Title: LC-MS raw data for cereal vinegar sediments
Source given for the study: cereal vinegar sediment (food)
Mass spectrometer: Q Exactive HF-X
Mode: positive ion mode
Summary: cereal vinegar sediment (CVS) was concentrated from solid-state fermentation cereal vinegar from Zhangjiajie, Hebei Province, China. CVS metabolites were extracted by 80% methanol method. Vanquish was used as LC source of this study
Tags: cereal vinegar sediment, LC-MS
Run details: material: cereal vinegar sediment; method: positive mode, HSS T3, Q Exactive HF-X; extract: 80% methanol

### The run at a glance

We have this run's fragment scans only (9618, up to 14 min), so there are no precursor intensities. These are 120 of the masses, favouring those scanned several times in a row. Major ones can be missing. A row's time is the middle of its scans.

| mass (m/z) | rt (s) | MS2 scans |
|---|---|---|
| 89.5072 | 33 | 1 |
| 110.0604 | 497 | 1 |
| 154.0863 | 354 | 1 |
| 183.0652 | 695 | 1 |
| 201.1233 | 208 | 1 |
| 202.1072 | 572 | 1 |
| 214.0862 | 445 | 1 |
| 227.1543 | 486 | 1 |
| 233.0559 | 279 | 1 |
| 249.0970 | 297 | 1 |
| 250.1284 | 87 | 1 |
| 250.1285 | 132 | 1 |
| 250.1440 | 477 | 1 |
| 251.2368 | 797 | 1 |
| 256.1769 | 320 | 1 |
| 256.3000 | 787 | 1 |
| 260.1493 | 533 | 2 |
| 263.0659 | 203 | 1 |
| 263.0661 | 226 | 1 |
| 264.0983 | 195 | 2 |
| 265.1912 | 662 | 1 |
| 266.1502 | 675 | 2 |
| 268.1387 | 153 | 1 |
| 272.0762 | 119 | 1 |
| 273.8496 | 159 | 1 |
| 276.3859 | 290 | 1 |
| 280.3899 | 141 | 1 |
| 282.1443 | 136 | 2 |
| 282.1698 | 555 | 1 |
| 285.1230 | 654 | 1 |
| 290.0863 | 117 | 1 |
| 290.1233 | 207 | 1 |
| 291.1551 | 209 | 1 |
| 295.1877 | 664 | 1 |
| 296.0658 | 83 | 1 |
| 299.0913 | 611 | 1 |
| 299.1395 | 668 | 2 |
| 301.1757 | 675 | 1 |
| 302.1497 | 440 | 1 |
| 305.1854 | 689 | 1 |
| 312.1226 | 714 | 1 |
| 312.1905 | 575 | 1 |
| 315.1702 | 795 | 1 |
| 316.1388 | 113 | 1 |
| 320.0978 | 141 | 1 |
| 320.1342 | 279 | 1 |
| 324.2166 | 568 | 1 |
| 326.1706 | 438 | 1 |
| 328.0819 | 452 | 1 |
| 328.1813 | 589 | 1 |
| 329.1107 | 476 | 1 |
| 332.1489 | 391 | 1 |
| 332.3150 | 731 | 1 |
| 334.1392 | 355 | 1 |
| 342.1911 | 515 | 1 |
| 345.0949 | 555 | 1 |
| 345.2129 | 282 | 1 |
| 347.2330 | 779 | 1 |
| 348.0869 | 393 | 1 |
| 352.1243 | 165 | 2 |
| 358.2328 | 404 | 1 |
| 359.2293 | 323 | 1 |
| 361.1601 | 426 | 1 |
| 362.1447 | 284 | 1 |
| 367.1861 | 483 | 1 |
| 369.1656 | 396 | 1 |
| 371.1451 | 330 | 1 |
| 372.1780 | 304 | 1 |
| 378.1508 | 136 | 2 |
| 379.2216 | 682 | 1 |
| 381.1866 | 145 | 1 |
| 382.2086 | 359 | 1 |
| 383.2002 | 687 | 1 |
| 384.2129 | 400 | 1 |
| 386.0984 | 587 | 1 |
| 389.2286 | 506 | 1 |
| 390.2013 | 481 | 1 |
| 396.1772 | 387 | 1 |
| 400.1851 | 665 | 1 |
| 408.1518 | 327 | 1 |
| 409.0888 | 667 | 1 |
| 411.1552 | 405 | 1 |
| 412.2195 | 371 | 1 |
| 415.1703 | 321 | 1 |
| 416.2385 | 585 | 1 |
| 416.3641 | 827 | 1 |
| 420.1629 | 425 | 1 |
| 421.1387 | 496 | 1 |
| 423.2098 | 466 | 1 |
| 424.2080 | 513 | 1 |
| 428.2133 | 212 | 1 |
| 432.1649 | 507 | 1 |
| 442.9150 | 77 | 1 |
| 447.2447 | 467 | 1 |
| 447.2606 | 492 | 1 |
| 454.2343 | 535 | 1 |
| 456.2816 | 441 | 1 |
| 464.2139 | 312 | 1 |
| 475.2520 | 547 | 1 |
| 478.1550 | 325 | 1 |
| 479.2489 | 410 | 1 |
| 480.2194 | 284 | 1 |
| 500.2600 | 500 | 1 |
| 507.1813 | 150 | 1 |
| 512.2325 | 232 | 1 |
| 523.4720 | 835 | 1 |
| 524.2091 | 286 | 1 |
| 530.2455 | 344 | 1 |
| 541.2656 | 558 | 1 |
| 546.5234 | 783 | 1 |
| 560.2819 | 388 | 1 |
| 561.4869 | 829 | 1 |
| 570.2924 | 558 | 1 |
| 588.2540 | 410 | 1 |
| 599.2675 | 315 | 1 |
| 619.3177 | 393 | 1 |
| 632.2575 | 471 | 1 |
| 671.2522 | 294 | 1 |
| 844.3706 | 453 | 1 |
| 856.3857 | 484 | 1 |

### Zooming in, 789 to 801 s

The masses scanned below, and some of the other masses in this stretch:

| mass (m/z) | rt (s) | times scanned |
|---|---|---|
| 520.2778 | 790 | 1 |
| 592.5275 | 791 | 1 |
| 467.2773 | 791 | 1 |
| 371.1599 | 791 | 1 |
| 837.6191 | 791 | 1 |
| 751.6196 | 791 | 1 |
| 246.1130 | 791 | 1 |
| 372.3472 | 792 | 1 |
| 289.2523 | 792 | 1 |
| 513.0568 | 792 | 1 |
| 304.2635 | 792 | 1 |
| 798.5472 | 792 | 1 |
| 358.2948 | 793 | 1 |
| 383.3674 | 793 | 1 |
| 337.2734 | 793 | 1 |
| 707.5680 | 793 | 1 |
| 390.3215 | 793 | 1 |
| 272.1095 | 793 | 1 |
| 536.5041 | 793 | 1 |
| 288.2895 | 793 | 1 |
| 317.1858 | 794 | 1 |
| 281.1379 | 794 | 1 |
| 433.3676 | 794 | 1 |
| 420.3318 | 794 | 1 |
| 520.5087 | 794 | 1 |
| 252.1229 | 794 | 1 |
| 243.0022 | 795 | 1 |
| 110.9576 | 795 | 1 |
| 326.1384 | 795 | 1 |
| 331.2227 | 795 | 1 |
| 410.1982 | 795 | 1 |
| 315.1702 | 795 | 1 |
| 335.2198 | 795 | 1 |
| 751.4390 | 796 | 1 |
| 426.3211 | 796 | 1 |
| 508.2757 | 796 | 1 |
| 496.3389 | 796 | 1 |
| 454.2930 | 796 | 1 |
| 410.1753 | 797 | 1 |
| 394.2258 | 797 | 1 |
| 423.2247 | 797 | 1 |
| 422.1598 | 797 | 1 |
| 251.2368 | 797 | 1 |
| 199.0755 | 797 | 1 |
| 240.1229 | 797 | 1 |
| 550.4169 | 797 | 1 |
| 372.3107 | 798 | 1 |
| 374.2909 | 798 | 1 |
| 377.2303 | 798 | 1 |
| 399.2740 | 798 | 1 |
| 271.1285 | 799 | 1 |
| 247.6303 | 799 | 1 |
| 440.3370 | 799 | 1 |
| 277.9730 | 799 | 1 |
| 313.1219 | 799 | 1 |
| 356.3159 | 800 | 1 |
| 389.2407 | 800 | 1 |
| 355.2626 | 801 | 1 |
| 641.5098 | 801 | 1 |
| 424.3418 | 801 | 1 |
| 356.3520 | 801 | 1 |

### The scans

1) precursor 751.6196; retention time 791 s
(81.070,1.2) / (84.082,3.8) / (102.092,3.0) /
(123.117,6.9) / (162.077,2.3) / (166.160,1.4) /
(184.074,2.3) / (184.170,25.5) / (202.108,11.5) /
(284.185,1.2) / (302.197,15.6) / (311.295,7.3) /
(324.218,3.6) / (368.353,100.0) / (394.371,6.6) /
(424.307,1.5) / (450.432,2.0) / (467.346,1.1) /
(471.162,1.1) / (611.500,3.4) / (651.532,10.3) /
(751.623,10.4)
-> Fragments with one fitting formula: 123.117 C9H15+. Candidate ion formulas, none certain: C44H83N2O7+ 0.38.

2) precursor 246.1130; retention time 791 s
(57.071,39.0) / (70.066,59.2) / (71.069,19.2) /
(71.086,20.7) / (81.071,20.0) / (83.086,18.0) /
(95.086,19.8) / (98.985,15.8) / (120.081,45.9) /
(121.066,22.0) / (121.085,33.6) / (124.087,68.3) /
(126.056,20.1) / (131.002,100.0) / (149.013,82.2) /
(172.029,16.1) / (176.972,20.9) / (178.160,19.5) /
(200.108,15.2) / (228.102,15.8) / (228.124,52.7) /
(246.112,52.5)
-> Tentative composition C14H16NO3+.

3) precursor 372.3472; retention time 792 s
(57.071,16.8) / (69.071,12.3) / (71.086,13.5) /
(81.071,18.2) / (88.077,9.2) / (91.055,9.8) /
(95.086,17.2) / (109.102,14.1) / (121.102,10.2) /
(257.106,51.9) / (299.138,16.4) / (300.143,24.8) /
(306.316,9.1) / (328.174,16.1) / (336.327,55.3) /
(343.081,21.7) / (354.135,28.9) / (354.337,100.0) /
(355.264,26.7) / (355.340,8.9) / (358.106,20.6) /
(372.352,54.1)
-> The ion is C22H46NO3+.

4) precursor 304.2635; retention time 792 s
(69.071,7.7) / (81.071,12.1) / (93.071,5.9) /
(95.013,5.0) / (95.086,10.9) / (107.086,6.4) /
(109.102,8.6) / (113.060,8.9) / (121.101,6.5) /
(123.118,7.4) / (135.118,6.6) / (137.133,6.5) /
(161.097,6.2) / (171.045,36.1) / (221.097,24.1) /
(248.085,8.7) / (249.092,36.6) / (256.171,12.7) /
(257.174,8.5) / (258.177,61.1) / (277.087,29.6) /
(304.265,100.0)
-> Tentative composition C20H34NO+. Some main peaks are unassigned, so the spectrum may be mixed.

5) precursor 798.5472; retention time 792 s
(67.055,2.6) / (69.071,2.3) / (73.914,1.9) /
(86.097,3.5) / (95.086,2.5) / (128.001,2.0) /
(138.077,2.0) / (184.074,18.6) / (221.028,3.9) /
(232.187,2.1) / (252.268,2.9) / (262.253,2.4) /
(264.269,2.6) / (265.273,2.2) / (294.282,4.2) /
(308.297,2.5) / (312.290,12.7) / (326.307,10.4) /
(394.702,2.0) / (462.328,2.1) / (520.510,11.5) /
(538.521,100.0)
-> Likely formula C40H80NO12P ([M+H]+, ion C40H81NO12P+). Confidence 0.95. Class: Sphingolipids.
Annotated peaks: 184.074: C5H15NO4P+ | 312.290: C19H38NO2+ | 326.307: C20H40NO2+ | 520.510: C34H66NO2+ | 538.521: C34H68NO3+

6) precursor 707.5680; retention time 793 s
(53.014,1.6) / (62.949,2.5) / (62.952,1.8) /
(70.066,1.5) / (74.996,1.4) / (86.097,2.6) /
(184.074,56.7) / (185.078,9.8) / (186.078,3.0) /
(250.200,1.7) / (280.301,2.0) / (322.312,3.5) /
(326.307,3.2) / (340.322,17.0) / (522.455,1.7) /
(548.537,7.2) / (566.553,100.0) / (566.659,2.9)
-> The ion is C38H80N2O7P+. Confidence 0.92.
Annotated peaks: 184.074: C5H15NO4P+ | 340.322: C21H42NO2+ | 566.553: C36H72NO3+

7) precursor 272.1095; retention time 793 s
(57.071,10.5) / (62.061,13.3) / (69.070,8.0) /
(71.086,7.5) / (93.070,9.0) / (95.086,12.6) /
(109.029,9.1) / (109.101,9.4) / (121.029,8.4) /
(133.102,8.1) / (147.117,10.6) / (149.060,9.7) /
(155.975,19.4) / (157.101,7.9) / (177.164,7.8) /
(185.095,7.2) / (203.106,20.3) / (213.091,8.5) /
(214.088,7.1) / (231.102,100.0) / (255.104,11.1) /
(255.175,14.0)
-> Fragments with one fitting formula: 147.117 C11H15+, 133.102 C10H13+, 95.086 C7H11+, 93.070 C7H9+, 71.086 C5H11+, 69.070 C5H9+, 62.061 C2H8NO+, 57.071 C4H9+.

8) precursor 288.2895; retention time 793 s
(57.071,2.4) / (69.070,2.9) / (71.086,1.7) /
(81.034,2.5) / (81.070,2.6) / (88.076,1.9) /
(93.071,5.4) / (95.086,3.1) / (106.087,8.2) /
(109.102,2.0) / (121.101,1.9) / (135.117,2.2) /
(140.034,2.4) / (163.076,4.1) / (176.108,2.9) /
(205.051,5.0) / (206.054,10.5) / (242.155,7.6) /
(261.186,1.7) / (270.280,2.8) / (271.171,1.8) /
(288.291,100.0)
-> The ion is C17H38NO2+.

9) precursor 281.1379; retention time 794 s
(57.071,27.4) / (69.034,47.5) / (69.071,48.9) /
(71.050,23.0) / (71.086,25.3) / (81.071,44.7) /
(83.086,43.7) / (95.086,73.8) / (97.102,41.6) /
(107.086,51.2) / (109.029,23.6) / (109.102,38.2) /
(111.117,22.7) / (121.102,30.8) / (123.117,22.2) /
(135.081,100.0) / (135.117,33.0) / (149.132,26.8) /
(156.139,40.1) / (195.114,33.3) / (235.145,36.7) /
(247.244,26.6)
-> Neutral losses: C6H10O4 to 135.081. Fragments with one fitting formula: 135.117 C10H15+, 135.081 C9H11O+, 123.117 C9H15+, 121.102 C9H13+, 111.117 C8H15+, 109.102 C8H13+, 109.029 C6H5O2+, 107.086 C8H11+, 97.102 C7H13+, 95.086 C7H11+, 83.086 C6H11+, 81.071 C6H9+, 71.086 C5H11+, 71.050 C4H7O+, 69.071 C5H9+, 69.034 C4H5O+.

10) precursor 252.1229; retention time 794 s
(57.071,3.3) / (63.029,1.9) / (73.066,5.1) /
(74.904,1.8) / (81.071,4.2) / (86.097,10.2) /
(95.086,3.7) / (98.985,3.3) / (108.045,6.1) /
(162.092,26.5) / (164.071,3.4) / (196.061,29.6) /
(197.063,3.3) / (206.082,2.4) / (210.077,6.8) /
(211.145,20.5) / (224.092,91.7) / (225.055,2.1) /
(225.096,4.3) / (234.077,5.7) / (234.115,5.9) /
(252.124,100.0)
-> The ion is C13H18NO4+. Confidence 0.99.
Annotated peaks: 73.066: C4H9O+ | 81.071: C6H9+ | 86.097: C5H12N+ | 95.086: C7H11+ | 108.045: C6H6NO+ | 162.092: C10H12NO+ (loss of C3H6O3) | 196.061: C9H10NO4+ (loss of C4H8) | 210.077: C10H12NO4+ (loss of C3H6) | 224.092: C11H14NO4+ (loss of C2H4) | 252.124: precursor

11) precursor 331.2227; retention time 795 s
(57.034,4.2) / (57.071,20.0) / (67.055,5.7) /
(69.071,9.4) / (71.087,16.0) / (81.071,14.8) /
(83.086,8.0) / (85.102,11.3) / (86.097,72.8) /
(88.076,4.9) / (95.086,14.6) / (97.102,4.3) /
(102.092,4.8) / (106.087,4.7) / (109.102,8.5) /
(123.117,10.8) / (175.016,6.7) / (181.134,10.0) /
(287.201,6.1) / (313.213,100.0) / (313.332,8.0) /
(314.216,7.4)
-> Best formula C16H30N2O5 as [M+H]+; not identified further.
Annotated peaks: 57.034: C3H5O+ | 57.071: C4H9+ | 67.055: C5H7+ | 69.071: C5H9+ | 71.087: C5H11+ | 81.071: C6H9+ | 83.086: C6H11+ | 85.102: C6H13+ | 86.097: C5H12N+ | 88.076: C4H10NO+ | 95.086: C7H11+ | 97.102: C7H13+ | 102.092: C5H12NO+ | 106.087: C4H12NO2+ | 109.102: C8H13+ | 123.117: C9H15+ | 181.134: C10H17N2O+ | 313.213: C16H29N2O4+ (loss of H2O)

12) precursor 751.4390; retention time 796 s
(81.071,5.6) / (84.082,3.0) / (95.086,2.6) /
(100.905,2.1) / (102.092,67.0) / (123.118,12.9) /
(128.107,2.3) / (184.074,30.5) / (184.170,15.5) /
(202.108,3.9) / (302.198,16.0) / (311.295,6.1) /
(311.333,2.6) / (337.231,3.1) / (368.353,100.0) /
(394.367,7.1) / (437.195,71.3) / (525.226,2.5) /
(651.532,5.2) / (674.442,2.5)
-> Fragments with one fitting formula: 123.118 C9H15+, 102.092 C5H12NO+, 81.071 C6H9+.

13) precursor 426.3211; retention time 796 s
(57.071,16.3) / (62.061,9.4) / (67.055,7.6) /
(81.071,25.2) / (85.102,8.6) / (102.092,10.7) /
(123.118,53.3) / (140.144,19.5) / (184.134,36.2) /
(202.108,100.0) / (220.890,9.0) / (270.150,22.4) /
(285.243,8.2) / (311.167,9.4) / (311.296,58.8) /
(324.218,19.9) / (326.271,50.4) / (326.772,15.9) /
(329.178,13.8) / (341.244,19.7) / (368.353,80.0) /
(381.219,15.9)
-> Tentative composition C24H44NO5+. Confidence 0.68.
Annotated peaks: 57.071: C4H9+ | 62.061: C2H8NO+ | 67.055: C5H7+ | 81.071: C6H9+ | 85.102: C6H13+ | 102.092: C5H12NO+ | 123.118: C9H15+ | 140.144: C9H18N+ | 184.134: C10H18NO2+ | 202.108: C9H16NO4+ | 285.243: C17H33O3+ | 311.296: C20H39O2+ | 324.218: C18H30NO4+ | 326.271: C19H36NO3+

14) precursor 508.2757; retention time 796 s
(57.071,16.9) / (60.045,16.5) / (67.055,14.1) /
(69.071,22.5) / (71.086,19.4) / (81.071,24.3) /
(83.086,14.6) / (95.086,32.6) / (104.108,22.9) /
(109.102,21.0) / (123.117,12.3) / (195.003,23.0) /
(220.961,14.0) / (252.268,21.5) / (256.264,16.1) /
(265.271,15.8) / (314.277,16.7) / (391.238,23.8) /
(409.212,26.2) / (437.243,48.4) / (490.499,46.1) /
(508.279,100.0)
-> Fragments with one fitting formula: 123.117 C9H15+, 109.102 C8H13+, 104.108 C5H14NO+, 95.086 C7H11+, 83.086 C6H11+, 81.071 C6H9+, 71.086 C5H11+, 69.071 C5H9+, 67.055 C5H7+, 60.045 C2H6NO+, 57.071 C4H9+. Often a marker: 104.108 (choline); isomers are possible.

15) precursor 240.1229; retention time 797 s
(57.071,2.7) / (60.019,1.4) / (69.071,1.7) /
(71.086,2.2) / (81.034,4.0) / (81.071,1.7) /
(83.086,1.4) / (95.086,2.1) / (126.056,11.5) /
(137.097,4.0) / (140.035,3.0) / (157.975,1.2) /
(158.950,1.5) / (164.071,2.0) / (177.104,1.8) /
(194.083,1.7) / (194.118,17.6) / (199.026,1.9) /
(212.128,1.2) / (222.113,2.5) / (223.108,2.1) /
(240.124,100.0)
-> Likely formula C12H17NO4 ([M+H]+, ion C12H18NO4+). Confidence 0.91.
Annotated peaks: 57.071: C4H9+ | 69.071: C5H9+ | 71.086: C5H11+ | 81.034: C5H5O+ | 81.071: C6H9+ | 83.086: C6H11+ | 95.086: C7H11+ | 126.056: C6H8NO2+ | 137.097: C9H13O+ | 140.035: C6H6NO3+ | 164.071: C9H10NO2+ (loss of C3H8O2) | 194.083: C10H12NO3+ (loss of C2H6O) | 194.118: C11H16NO2+ (loss of CH2O2) | 212.128: C11H18NO3+ (loss of CO) | 222.113: C12H16NO3+ (loss of H2O) | 240.124: precursor

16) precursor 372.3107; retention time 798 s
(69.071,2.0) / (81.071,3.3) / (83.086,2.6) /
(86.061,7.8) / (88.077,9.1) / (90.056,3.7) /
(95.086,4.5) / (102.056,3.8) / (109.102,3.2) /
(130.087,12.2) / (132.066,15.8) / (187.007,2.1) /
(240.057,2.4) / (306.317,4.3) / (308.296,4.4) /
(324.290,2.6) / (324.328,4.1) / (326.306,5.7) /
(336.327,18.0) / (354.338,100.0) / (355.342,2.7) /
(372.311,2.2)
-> The ion is C21H42NO4+. Some main peaks are unassigned, so the spectrum may be mixed.

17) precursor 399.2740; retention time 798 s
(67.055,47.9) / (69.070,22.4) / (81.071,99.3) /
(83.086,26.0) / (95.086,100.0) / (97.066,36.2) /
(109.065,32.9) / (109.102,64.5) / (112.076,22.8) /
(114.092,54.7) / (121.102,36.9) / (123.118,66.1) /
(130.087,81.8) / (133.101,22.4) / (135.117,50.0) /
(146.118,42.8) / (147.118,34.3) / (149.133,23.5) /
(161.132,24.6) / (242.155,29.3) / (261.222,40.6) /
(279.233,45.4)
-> Fragments with one fitting formula: 149.133 C11H17+, 147.118 C11H15+, 146.118 C7H16NO2+, 135.117 C10H15+, 133.101 C10H13+, 130.087 C6H12NO2+, 123.118 C9H15+, 121.102 C9H13+, 114.092 C6H12NO+, 112.076 C6H10NO+, 109.102 C8H13+, 109.065 C7H9O+, 97.066 C6H9O+, 95.086 C7H11+, 83.086 C6H11+, 81.071 C6H9+, 69.070 C5H9+, 67.055 C5H7+.

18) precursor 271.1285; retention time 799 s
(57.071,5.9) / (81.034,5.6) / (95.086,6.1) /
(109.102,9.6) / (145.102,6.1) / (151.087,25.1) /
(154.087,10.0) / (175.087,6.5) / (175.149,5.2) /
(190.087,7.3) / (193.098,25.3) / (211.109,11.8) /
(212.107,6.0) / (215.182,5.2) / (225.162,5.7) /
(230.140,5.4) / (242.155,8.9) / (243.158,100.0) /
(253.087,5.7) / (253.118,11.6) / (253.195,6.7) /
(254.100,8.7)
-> Tentative composition C12H19N2O5+. Another ion of the same compound would help confirm this.

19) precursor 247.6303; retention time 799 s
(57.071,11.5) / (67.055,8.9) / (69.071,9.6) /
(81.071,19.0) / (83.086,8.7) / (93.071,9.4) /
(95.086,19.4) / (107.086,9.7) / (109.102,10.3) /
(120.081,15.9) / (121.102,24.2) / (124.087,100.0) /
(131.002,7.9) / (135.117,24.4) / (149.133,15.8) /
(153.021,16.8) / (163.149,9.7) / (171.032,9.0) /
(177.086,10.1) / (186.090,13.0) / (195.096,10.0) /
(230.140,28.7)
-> No confident match or formula.

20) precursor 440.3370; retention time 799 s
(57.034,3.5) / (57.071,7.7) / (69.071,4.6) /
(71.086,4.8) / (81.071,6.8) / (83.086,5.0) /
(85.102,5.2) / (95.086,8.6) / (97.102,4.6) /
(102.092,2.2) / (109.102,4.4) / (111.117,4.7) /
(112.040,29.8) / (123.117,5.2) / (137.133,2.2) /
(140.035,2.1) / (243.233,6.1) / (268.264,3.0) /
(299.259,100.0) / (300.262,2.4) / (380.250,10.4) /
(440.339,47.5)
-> Tentative composition C25H46NO5+. The call may need more than this one scan. Confidence 0.80.
Annotated peaks: 57.071: C4H9+ | 69.071: C5H9+ | 71.086: C5H11+ | 81.071: C6H9+ | 83.086: C6H11+ | 85.102: C6H13+ | 95.086: C7H11+ | 97.102: C7H13+ | 109.102: C8H13+ | 111.117: C8H15+ | 123.117: C9H15+ | 243.233: C15H31O2+ | 299.259: C18H35O3+ | 440.339: precursor

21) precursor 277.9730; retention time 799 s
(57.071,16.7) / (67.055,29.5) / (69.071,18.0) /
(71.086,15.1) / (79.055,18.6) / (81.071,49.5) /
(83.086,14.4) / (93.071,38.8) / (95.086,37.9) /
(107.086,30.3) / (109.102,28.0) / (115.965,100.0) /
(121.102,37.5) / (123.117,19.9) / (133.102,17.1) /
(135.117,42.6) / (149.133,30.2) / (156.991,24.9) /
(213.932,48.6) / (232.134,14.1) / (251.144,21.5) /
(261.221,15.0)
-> Fragments with one fitting formula: 71.086 C5H11+, 69.071 C5H9+, 67.055 C5H7+, 57.071 C4H9+.

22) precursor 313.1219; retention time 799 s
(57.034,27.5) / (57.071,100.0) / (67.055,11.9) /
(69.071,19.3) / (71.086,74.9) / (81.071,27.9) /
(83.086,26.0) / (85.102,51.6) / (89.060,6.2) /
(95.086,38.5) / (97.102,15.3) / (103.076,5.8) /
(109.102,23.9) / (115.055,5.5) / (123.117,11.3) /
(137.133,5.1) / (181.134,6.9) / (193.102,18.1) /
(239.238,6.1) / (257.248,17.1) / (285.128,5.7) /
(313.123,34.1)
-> Tentative composition C14H21N2O4S+. The call may need more than this one scan. Confidence 0.73.
Ranked candidates for C14H20N2O4S [M+H]+: 0.47 Methionyl-tyrosine, CSCCC(N)C(=O)NC(Cc1ccc(O)cc1)C(=O)O | 0.53 none of these
Annotated peaks: 57.034: C3H5O+ | 57.071: C4H9+ | 67.055: C5H7+ | 69.071: C5H9+ | 71.086: C5H11+ | 81.071: C6H9+ | 83.086: C6H11+ | 85.102: C6H13+ | 95.086: C7H11+ | 97.102: C7H13+ | 103.076: C5H11O2+ | 109.102: C8H13+ | 115.055: C9H7+ | 123.117: C9H15+ | 137.133: C10H17+ | 181.134: C10H17N2O+ | 193.102: C7H17N2O2S+ | 285.128: C13H21N2O3S+ (loss of CO) | 313.123: precursor

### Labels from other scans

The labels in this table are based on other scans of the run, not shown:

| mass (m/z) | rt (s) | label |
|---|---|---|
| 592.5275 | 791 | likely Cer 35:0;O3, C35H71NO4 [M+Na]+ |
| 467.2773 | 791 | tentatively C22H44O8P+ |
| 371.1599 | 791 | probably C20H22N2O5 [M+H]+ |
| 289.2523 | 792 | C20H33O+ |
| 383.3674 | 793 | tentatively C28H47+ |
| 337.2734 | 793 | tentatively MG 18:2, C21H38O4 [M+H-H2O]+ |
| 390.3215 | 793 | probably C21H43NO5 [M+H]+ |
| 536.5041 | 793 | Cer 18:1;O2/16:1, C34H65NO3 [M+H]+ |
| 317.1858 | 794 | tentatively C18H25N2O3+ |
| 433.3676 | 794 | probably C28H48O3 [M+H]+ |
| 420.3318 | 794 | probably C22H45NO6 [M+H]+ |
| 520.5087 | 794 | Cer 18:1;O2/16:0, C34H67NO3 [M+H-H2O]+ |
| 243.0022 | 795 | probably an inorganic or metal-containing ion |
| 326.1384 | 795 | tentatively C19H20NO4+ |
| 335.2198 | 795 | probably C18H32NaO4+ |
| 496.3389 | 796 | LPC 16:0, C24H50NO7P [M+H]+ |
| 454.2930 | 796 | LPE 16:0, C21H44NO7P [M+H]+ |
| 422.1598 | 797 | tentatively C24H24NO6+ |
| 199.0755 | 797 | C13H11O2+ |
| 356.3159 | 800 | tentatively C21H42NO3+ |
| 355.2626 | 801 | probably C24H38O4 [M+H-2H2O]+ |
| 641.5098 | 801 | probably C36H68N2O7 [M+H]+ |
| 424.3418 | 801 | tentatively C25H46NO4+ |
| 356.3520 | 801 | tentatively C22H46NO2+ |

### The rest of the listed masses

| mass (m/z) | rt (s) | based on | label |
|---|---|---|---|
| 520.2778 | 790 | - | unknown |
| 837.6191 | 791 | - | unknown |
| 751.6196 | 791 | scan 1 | unknown |
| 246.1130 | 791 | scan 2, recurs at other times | tentatively C14H16NO3+ (perhaps background, or a peak's tail) |
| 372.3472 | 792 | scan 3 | probably C22H46NO3+ |
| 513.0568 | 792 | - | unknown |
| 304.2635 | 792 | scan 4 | tentatively C20H34NO+ (the spectrum may be mixed) |
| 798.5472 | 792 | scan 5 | probably C40H80NO12P [M+H]+ |
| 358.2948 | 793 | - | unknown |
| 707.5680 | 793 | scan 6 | C38H80N2O7P+ |
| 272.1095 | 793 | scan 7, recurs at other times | unknown (perhaps background, or a peak's tail) |
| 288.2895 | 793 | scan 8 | probably C17H38NO2+ |
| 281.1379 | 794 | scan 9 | unknown |
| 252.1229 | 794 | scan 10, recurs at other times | C13H18NO4+ (perhaps background, or a peak's tail) |
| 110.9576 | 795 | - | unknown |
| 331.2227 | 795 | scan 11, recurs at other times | probably C16H30N2O5 [M+H]+ (perhaps background, or a peak's tail) |
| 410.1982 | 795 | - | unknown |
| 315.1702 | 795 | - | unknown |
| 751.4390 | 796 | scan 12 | unknown |
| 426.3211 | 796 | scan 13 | tentatively C24H44NO5+ |
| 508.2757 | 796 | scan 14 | unknown |
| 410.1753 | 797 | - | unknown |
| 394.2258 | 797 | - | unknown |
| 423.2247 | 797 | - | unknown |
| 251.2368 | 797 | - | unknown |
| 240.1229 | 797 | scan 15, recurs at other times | probably C12H17NO4 [M+H]+ (perhaps background, or a peak's tail) |
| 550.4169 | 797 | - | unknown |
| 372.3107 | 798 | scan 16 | probably C21H42NO4+ (the spectrum may be mixed) |
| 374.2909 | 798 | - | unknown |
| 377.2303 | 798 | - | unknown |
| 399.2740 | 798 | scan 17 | unknown |
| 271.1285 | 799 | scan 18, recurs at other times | tentatively C12H19N2O5+ (perhaps background, or a peak's tail) |
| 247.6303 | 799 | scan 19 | unknown |
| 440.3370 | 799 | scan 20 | tentatively C25H46NO5+ |
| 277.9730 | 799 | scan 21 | unknown |
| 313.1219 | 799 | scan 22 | tentatively C14H21N2O4S+ |
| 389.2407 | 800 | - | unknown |